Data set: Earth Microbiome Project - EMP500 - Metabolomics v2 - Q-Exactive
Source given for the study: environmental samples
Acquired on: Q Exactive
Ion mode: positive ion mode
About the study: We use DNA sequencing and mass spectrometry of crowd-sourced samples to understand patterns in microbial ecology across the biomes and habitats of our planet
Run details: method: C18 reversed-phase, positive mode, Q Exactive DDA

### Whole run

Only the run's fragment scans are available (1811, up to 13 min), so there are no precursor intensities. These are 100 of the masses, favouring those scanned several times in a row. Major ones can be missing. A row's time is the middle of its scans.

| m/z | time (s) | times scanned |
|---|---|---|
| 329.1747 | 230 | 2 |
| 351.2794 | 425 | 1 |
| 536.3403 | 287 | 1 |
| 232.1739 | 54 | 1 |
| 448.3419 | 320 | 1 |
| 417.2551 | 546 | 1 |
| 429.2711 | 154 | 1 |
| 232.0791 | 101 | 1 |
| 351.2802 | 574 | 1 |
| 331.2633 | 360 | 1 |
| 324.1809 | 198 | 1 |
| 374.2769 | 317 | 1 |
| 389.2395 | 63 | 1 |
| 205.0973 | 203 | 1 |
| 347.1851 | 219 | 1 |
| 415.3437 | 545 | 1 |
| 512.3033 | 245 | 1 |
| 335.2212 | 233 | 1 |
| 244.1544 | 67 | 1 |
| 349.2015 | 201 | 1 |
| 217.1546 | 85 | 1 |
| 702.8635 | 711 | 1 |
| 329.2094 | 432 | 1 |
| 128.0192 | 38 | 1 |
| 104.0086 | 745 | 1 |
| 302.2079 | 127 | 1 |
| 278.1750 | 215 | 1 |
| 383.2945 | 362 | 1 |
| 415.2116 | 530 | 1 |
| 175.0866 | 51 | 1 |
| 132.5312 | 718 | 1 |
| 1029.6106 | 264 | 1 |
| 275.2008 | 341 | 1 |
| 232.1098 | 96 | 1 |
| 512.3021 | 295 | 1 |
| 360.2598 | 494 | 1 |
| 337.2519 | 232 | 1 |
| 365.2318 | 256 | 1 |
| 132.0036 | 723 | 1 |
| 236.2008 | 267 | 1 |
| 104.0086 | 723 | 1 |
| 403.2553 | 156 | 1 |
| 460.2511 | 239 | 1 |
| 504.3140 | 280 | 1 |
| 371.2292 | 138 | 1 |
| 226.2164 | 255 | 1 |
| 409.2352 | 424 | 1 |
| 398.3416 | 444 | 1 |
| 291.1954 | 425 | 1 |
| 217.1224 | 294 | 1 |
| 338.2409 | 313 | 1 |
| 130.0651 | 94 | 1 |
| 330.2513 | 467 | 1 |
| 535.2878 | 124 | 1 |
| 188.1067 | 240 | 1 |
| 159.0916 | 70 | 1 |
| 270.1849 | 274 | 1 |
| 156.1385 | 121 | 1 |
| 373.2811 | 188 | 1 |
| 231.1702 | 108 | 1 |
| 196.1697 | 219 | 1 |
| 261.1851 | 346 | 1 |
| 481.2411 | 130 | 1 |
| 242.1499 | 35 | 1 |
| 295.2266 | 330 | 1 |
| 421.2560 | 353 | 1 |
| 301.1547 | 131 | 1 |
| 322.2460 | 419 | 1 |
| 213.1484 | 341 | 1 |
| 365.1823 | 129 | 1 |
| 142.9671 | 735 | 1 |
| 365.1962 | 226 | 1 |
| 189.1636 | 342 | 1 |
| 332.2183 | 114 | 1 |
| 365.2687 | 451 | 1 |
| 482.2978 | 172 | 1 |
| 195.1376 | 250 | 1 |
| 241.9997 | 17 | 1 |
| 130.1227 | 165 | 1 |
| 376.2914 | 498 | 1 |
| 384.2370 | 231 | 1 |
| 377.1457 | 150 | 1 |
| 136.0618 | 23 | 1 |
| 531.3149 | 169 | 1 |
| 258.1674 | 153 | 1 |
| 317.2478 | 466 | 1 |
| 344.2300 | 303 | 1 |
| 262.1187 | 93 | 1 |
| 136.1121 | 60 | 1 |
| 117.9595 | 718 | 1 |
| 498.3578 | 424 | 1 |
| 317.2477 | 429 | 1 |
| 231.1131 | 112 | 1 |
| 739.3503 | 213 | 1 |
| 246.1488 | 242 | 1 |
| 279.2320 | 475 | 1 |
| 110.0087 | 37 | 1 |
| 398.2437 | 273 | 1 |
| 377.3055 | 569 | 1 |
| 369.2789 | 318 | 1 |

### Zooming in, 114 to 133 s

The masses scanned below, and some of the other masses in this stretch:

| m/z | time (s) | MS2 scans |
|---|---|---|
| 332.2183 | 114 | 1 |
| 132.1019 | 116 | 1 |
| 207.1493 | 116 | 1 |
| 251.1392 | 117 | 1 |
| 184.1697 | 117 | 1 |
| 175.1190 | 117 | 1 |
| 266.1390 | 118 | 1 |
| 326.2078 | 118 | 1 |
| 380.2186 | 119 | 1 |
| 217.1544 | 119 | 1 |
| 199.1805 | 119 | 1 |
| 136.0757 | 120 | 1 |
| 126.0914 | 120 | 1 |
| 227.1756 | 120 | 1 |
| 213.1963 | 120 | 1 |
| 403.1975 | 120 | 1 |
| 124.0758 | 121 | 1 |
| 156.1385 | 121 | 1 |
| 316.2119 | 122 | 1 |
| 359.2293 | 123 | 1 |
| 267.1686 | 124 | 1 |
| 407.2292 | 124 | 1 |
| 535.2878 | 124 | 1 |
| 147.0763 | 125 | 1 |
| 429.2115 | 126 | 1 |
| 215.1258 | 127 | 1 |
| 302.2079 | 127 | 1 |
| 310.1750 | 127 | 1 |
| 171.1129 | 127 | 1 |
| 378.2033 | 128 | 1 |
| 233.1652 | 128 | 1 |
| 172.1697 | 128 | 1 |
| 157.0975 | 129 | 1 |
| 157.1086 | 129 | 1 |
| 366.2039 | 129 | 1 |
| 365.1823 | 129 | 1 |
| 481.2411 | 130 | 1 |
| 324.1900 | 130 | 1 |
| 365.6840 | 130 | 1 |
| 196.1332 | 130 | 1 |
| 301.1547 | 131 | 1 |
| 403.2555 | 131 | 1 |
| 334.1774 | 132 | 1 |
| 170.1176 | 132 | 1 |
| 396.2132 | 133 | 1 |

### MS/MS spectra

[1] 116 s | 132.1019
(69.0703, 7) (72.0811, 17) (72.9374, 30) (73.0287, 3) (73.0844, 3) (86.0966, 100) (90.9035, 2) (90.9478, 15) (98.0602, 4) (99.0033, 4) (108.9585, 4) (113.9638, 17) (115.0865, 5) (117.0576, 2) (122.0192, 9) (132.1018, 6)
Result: Composition C6H14NO2+; not identified further. Possibly formed in the source. Estimated probability 1.00.
Peak formulas, by exact mass:
  69.0703 C5H9+
  72.0811 C4H10N+
  86.0966 C5H12N+
  98.0602 C5H8NO+
  132.1018 C6H14NO2+ (precursor)

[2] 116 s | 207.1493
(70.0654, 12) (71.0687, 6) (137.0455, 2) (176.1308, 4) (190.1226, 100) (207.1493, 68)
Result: Ion C12H19N2O+, likely [M+H]+ of C12H18N2O; structure open. Estimated probability 0.77.
Peak formulas, by exact mass:
  70.0654 C4H8N+
  190.1226 C12H16NO+
  207.1493 C12H19N2O+ (precursor)

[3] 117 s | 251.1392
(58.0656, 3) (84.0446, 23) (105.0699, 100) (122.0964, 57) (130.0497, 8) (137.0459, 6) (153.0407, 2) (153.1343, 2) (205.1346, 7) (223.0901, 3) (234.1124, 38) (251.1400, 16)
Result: Ion C13H19N2O3+, likely [M+H]+ of C13H18N2O3; structure open. Estimated probability 0.99.
Possible structures for C13H18N2O3 [M+H]+ (probability):
  2-amino-5-oxo-5-(2-phenylethylamino)pentanoic acid, NC(CCC(=O)NCCc1ccccc1)C(=O)O (in silico) 23%
  none of these 77%
Peak formulas, by exact mass:
  84.0446 C4H6NO+
  105.0699 C8H9+
  122.0964 C8H12N+
  130.0497 C5H8NO3+
  234.1124 C13H16NO3+
  251.1400 C13H19N2O3+ (precursor)

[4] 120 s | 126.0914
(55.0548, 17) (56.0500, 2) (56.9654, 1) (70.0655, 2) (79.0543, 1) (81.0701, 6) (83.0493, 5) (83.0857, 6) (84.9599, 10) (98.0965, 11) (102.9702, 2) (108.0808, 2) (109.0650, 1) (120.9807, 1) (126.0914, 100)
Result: Ion C7H12NO+, likely [M+H]+ of C7H11NO; structure open. Estimated probability 0.92. Likely class: Organonitrogen compounds.
Possible structures for C7H11NO [M+H]+ (probability):
  cyclohexyl isocyanate, O=C=NC1CCCCC1 35%
  3-isocyanatohex-1-ene, C=CC(CCC)N=C=O 7%
  1-isocyanatohex-3-ene, CCC=CCCN=C=O 6%
  none of these 52%
Peak formulas, by exact mass:
  55.0548 C4H7+
  56.0500 C3H6N+
  70.0655 C4H8N+
  79.0543 C6H7+
  81.0701 C6H9+
  83.0493 C5H7O+
  83.0857 C6H11+
  98.0965 C6H12N+
  108.0808 C7H10N+
  109.0650 C7H9O+
  126.0914 C7H12NO+ (precursor)

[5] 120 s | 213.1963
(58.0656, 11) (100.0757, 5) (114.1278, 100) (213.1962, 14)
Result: Ion C12H25N2O+, likely [M+H]+ of C12H24N2O; structure open. Estimated probability 0.91. Likely class: Carboxylic acids and derivatives.
Possible structures for C12H24N2O [M+H]+ (probability):
  1-(2-methylpropyl)-3-[(E)-2,3,3-trimethylbut-1-enyl]urea, CC(=CNC(=O)NCC(C)C)C(C)(C)C 10%
  1-butyl-3-[(E)-2,3,3-trimethylbut-1-enyl]urea, CCCCNC(=O)NC=C(C)C(C)(C)C 5%
  2-(methylamino)-1-pyrrolidin-1-ylheptan-1-one, CCCCCC(NC)C(=O)N1CCCC1 4%
  none of these 81%
Peak formulas, by exact mass:
  58.0656 C3H8N+
  100.0757 C5H10NO+
  114.1278 C7H16N+
  213.1962 C12H25N2O+ (precursor)

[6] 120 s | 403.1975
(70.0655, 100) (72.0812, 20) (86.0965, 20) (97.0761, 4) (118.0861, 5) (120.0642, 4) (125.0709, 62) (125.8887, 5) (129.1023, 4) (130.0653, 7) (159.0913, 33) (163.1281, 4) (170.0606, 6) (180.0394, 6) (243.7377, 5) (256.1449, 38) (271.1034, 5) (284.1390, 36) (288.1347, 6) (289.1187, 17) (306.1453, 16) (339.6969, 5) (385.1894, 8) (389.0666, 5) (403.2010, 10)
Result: Likely CC(O)C(NC(=O)C(Cc1c[nH]c2ccccc12)NC(=O)C1CCCN1)C(=O)O or a close isomer (C20H26N4O5, [M+H]+). Estimated probability 0.75.
Peak formulas, by exact mass:
  70.0655 C4H8N+
  72.0812 C4H10N+
  86.0965 C5H12N+
  97.0761 C5H9N2+
  118.0861 C5H12NO2+
  125.0709 C6H9N2O+
  129.1023 C6H13N2O+
  130.0653 C9H8N+
  159.0913 C10H11N2+
  170.0606 C11H8NO+
  180.0394 C7H6N3O3+
  256.1449 C15H18N3O+
  271.1034 C10H15N4O5+
  284.1390 C16H18N3O2+
  288.1347 C15H18N3O3+
  289.1187 C15H17N2O4+
  306.1453 C15H20N3O4+
  403.2010 C20H27N4O5+ (precursor)

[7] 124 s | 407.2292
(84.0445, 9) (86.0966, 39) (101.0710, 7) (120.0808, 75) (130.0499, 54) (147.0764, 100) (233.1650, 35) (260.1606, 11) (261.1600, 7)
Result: [M+H]+ of C20H30N4O5; a weak lead is Phe-Leu-Gln, CC(C)CC(NC(=O)C(N)Cc1ccccc1)C(=O)NC(CCC(N)=O)C(=O)O or something close to it. Estimated probability 0.53.
Possible structures for C20H30N4O5 [M+H]+ (probability):
  Phe-Leu-Gln, CC(C)CC(NC(=O)C(N)Cc1ccccc1)C(=O)NC(CCC(N)=O)C(=O)O 41%
  Phe-Ile-Gln, CCC(C)C(NC(=O)C(N)Cc1ccccc1)C(=O)NC(CCC(N)=O)C(=O)O 8%
  none of these 51%
Peak formulas, by exact mass:
  84.0445 C4H6NO+
  86.0966 C5H12N+
  101.0710 C4H9N2O+
  120.0808 C8H10N+
  130.0499 C5H8NO3+
  147.0764 C5H11N2O3+
  233.1650 C14H21N2O+
  260.1606 C11H22N3O4+
  261.1600 C15H21N2O2+

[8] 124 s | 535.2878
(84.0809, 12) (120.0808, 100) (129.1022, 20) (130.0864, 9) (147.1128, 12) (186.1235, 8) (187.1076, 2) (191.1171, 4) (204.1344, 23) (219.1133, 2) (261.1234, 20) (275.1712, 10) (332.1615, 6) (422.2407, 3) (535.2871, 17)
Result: Ion C25H39N6O7+, likely [M+H]+ of C25H38N6O7; structure open. Estimated probability 0.99. Likely class: Polypeptides.
Possible structures for C25H38N6O7 [M+H]+ (probability):
  CC(=O)NC(C)C(=O)NC(Cc1ccccc1)C(=O)NC(C)C(=O)NCC(=O)NC(CCCCN)C(=O)O (in silico) 20%
  none of these 80%
Peak formulas, by exact mass:
  84.0809 C5H10N+
  120.0808 C8H10N+
  129.1022 C6H13N2O+
  130.0864 C6H12NO2+
  147.1128 C6H15N2O2+
  186.1235 C8H16N3O2+
  204.1344 C8H18N3O3+
  261.1234 C14H17N2O3+
  275.1712 C11H23N4O4+
  535.2871 C25H39N6O7+ (precursor)

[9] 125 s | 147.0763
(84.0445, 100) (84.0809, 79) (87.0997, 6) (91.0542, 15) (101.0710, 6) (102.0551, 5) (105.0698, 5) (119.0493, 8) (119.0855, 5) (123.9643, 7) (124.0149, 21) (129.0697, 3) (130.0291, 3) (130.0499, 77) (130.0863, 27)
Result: Ion C5H11N2O3+, likely [M+H]+ of C5H10N2O3; structure open. This scan alone may not settle the call. Estimated probability 0.88.
Possible structures for C5H10N2O3 [M+H]+ (probability):
  CC(=O)NCC(N)C(=O)O 36%
  2-acetamido-3-aminopropanoic acid, CC(=O)NC(CN)C(=O)O 17%
  none of these 47%
Peak formulas, by exact mass:
  84.0445 C4H6NO+
  101.0710 C4H9N2O+
  102.0551 C4H8NO2+
  130.0499 C5H8NO3+

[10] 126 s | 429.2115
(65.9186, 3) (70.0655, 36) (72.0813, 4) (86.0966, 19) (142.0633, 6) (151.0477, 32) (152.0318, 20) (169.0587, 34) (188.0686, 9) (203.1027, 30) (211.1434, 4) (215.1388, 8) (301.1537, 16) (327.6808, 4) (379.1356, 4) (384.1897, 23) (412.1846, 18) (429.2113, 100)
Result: Appears at about the same time as scan 7, and together they fit one molecule, C20H30N4O5, as [M+H]+ there and [M+Na]+ here. Without that clue: [M+Na]+ of C20H30N4O5; a weak lead is Leu-Phe-Gln, CC(C)CC(N)C(=O)NC(Cc1ccccc1)C(=O)NC(CCC(N)=O)C(=O)O or something close to it. Another ion of the same compound would help confirm this. Estimated probability 0.51.
Peak formulas, by exact mass:
  70.0655 C4H8N+
  72.0813 C4H10N+
  86.0966 C5H12N+
  142.0633 C8H9NNa+
  151.0477 C5H8N2NaO2+
  152.0318 C5H7NNaO3+
  169.0587 C5H10N2NaO3+
  188.0686 C9H11NNaO2+
  203.1027 C8H15N2O4+
  211.1434 C11H19N2O2+
  215.1388 C10H19N2O3+
  301.1537 C17H21N2O3+
  384.1897 C19H27N3NaO4+
  412.1846 C20H27N3NaO5+
  429.2113 C20H30N4NaO5+ (precursor)

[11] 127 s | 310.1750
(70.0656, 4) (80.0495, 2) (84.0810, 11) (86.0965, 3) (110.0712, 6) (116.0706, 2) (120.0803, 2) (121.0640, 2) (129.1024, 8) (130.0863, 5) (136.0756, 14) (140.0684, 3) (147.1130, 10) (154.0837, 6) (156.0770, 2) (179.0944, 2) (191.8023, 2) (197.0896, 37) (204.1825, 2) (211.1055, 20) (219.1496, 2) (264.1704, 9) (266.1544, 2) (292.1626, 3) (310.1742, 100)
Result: Tentative composition C13H25N3NaO4+. This scan alone may not settle the call. Estimated probability 0.61.
Peak formulas, by exact mass:
  70.0656 C4H8N+
  80.0495 C5H6N+
  84.0810 C5H10N+
  86.0965 C5H12N+
  110.0712 C5H8N3+
  116.0706 C5H10NO2+
  120.0803 C8H10N+
  121.0640 C8H9O+
  129.1024 C6H13N2O+
  130.0863 C6H12NO2+
  136.0756 C8H10NO+
  140.0684 C5H11NNaO2+
  147.1130 C6H15N2O2+
  154.0837 C6H13NNaO2+
  156.0770 C6H10N3O2+
  197.0896 C7H14N2NaO3+
  211.1055 C8H16N2NaO3+
  219.1496 C13H19N2O+
  292.1626 C13H23N3NaO3+
  310.1742 C13H25N3NaO4+ (precursor)

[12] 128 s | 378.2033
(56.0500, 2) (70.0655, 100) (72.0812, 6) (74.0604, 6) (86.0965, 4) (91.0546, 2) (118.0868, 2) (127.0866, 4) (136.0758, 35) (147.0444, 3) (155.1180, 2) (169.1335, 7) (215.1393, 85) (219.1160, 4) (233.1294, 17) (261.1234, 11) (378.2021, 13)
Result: [M+H]+ of C19H27N3O5; a weak lead is Tyr-Pro-Val, CC(C)C(NC(=O)C1CCCN1C(=O)C(N)Cc1ccc(O)cc1)C(=O)O or something close to it. Estimated probability 0.69.
Peak formulas, by exact mass:
  70.0655 C4H8N+
  72.0812 C4H10N+
  74.0604 C3H8NO+
  136.0758 C8H10NO+
  169.1335 C9H17N2O+
  215.1393 C10H19N2O3+
  233.1294 C13H17N2O2+
  261.1234 C14H17N2O3+
  378.2021 C19H28N3O5+ (precursor)

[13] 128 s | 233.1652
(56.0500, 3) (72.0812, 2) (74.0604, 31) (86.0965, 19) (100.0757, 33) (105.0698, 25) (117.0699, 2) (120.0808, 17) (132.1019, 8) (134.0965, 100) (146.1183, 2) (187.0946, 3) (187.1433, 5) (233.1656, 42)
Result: Tentative composition C14H21N2O+. Estimated probability 0.67.
Possible structures for C14H20N2O [M+H]+ (probability):
  N-cyclopropyl-3-(2-phenylethylamino)propanamide, O=C(CCNCCc1ccccc1)NC1CC1 49%
  none of these 51%
Peak formulas, by exact mass:
  74.0604 C3H8NO+
  86.0965 C5H12N+
  100.0757 C5H10NO+
  105.0698 C8H9+
  120.0808 C8H10N+
  134.0965 C9H12N+
  233.1656 C14H21N2O+ (precursor)

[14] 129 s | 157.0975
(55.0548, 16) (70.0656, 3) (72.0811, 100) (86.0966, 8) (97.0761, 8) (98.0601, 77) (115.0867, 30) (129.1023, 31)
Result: Ion C7H13N2O2+, likely [M+H]+ of C7H12N2O2; structure open. Estimated probability 0.78.
Peak formulas, by exact mass:
  55.0548 C4H7+
  72.0811 C4H10N+
  86.0966 C5H12N+
  97.0761 C5H9N2+
  98.0601 C5H8NO+
  115.0867 C5H11N2O+
  129.1023 C6H13N2O+

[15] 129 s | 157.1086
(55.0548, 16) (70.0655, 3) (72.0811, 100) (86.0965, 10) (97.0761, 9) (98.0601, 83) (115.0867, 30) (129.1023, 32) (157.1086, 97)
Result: Ion C6H13N4O+, likely [M+H]+ of C6H12N4O; structure open. Estimated probability 0.89.
Possible structures for C6H12N4O [M+H]+ (probability):
  N-(diaminomethylidene)pyrrolidine-1-carboxamide, NC(N)=NC(=O)N1CCCC1 13%
  CC(C)=COC(=N)N=C(N)N (in silico) 3%
  none of these 84%
Peak formulas, by exact mass:
  55.0548 C4H7+
  72.0811 C4H10N+
  86.0965 C5H12N+
  97.0761 C5H9N2+
  98.0601 C5H8NO+
  115.0867 C5H11N2O+
  157.1086 C6H13N4O+ (precursor)

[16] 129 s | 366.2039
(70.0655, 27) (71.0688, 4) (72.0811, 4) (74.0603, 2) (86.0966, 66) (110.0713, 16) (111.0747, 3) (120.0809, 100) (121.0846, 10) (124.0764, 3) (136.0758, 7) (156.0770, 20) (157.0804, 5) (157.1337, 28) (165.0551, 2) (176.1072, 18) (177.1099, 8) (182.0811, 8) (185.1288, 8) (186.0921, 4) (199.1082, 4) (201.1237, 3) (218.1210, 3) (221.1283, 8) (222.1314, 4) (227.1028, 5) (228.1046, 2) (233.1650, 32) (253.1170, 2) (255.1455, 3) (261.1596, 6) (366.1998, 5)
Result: [M+H]+ of C18H27N3O5; a weak lead is Phe-Leu-Ser, CC(C)CC(NC(=O)C(N)Cc1ccccc1)C(=O)NC(CO)C(=O)O or something close to it. Estimated probability 0.52.
Possible structures for C18H27N3O5 [M+H]+ (probability):
  Phe-Ile-Ser, CCC(C)C(NC(=O)C(N)Cc1ccccc1)C(=O)NC(CO)C(=O)O 17%
  Phe-Leu-Ser, CC(C)CC(NC(=O)C(N)Cc1ccccc1)C(=O)NC(CO)C(=O)O 17%
  Leu-Phe-Ser, CC(C)CC(N)C(=O)NC(Cc1ccccc1)C(=O)NC(CO)C(=O)O 3%
  none of these 63%
Peak formulas, by exact mass:
  70.0655 C4H8N+
  86.0966 C5H12N+
  110.0713 C5H8N3+
  120.0809 C8H10N+
  136.0758 C8H10NO+
  156.0770 C6H10N3O2+
  157.1337 C8H17N2O+
  176.1072 C11H14NO+
  182.0811 C9H12NO3+
  185.1288 C9H17N2O2+
  221.1283 C12H17N2O2+
  227.1028 C10H15N2O4+
  233.1650 C14H21N2O+
  261.1596 C15H21N2O2+
  366.1998 C18H28N3O5+ (precursor)

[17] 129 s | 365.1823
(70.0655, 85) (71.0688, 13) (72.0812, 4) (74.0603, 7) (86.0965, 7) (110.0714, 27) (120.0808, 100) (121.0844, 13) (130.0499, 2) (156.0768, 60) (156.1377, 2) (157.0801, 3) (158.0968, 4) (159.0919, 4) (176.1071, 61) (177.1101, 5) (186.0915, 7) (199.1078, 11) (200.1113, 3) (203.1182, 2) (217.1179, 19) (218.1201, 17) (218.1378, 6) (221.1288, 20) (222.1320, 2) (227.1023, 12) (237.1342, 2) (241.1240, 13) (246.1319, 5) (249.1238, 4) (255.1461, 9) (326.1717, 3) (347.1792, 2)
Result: By mass alone: 156.0768 C6H10N3O2+, 120.0808 C8H10N+, 110.0714 C5H8N3+, 86.0965 C5H12N+, 74.0603 C3H8NO+, 70.0655 C4H8N+. Possible markers: 120.0808 (phenylalanine immonium), 110.0714 (histidine immonium), 70.0655 (proline immonium). Formula candidates: C17H25N4O5+, score 0.23.

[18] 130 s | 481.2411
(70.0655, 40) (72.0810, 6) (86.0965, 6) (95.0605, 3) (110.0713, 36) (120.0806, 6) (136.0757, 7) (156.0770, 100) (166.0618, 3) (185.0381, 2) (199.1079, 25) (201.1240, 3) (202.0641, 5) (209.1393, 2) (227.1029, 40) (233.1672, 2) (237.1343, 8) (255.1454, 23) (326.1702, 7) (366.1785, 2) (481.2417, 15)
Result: Tentative composition C21H33N6O7+. Another ion of the same compound would help confirm this. Estimated probability 0.90.
Peak formulas, by exact mass:
  70.0655 C4H8N+
  72.0810 C4H10N+
  86.0965 C5H12N+
  110.0713 C5H8N3+
  120.0806 C8H10N+
  136.0757 C8H10NO+
  156.0770 C6H10N3O2+
  199.1079 C9H15N2O3+
  202.0641 C15H8N+
  227.1029 C10H15N2O4+
  237.1343 C11H17N4O2+
  255.1454 C11H19N4O3+
  326.1702 C15H24N3O5+
  481.2417 C21H33N6O7+ (precursor)

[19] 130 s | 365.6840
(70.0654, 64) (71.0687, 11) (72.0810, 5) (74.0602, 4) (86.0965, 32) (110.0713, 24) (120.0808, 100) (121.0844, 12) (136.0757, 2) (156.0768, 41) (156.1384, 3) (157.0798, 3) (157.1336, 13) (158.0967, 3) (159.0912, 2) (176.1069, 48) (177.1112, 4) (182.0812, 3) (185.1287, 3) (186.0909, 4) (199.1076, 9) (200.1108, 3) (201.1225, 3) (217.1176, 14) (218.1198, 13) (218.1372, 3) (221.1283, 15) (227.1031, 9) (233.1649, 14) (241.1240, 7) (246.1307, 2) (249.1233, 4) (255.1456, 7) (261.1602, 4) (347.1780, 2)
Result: By mass alone: 157.1336 C8H17N2O+, 156.0768 C6H10N3O2+, 120.0808 C8H10N+, 110.0713 C5H8N3+, 86.0965 C5H12N+, 70.0654 C4H8N+. Possible markers: 120.0808 (phenylalanine immonium), 110.0713 (histidine immonium), 86.0965 (leucine or isoleucine immonium).

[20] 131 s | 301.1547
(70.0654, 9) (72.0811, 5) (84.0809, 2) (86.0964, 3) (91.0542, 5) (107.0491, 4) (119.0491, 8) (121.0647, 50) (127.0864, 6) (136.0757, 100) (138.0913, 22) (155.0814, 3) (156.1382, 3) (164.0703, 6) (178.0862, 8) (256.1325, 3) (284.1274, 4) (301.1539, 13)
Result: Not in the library, but it fragments like Tyr-Tyr (NC(Cc1ccc(O)cc1)C(=O)NC(Cc1ccc(O)cc1)C(=O)O) offset by -43.9898 = -CO2. Formula C17H20N2O3, [M+H]+. Most simply a carboxyl group missing, position undetermined. The link is tentative.
Peak formulas, by exact mass:
  91.0542 C7H7+
  107.0491 C7H7O+
  119.0491 C8H7O+
  121.0647 C8H9O+
  136.0757 C8H10NO+
  138.0913 C8H12NO+
  164.0703 C9H10NO2+
  178.0862 C10H12NO2+
  256.1325 C16H18NO2+
  284.1274 C17H18NO3+
  301.1539 C17H21N2O3+ (precursor)

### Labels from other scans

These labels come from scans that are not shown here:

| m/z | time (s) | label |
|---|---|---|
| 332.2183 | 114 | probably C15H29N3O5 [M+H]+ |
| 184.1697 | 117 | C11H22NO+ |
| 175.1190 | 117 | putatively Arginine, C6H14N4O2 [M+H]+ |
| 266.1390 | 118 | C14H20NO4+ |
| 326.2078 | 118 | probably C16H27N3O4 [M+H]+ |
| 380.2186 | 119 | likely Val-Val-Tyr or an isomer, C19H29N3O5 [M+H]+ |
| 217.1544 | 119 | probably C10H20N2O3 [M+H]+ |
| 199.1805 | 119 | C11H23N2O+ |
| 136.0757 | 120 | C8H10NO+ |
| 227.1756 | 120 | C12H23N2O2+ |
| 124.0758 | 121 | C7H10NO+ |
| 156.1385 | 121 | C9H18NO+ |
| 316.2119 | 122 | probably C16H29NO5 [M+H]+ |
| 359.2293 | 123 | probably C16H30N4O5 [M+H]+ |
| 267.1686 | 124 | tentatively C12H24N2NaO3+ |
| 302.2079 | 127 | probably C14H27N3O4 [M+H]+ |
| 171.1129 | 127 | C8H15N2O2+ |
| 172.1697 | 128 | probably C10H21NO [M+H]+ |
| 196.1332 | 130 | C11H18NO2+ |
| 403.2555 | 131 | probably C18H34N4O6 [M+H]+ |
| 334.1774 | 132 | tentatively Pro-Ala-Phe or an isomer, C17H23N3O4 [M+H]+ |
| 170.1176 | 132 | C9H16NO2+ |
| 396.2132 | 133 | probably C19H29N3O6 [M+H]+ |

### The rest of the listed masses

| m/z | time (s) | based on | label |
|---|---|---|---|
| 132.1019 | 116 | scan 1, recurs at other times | C6H14NO2+ (perhaps background, or a peak's tail) |
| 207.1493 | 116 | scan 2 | probably C12H18N2O [M+H]+ |
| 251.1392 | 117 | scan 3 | probably C13H18N2O3 [M+H]+ |
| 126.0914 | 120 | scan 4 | probably C7H11NO [M+H]+ |
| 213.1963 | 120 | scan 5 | probably C12H24N2O [M+H]+ |
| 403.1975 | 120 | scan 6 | likely CC(O)C(NC(=O)C(Cc1c[nH]c2ccccc12)NC(=O)C1CCCN1)C(=O)O or an isomer, C20H26N4O5 [M+H]+ |
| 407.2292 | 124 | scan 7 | tentatively Phe-Leu-Gln or an isomer, C20H30N4O5 [M+H]+ |
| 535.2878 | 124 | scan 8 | probably C25H38N6O7 [M+H]+ |
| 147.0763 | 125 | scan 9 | probably C5H10N2O3 [M+H]+ |
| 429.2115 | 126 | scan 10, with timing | tentatively Leu-Phe-Gln or an isomer, C20H30N4O5 [M+Na]+, though it may just be [M+Na]+ of the molecule that gives 407.2292 (tentatively Phe-Leu-Gln or an isomer) |
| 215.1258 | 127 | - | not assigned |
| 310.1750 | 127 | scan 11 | tentatively C13H25N3NaO4+ |
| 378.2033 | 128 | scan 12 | tentatively Tyr-Pro-Val or an isomer, C19H27N3O5 [M+H]+ |
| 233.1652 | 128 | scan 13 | tentatively C14H21N2O+ |
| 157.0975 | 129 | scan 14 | probably C7H12N2O2 [M+H]+ |
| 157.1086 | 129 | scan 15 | probably C6H12N4O [M+H]+ |
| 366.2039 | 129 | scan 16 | tentatively Phe-Leu-Ser or an isomer, C18H27N3O5 [M+H]+ |
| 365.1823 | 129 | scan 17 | not assigned |
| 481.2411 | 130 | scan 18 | tentatively C21H33N6O7+ |
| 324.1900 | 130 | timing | probably [M+Na]+ of the molecule that gives 302.2079 (C14H27N3O4) |
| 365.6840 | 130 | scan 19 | not assigned |
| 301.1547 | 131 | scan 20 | probably C17H20N2O3 [M+H]+ |

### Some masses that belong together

- At 127 s, 2 masses probably come from one molecule, C14H27N3O4: 302.2079 [M+H]+ and 324.1900 [M+Na]+.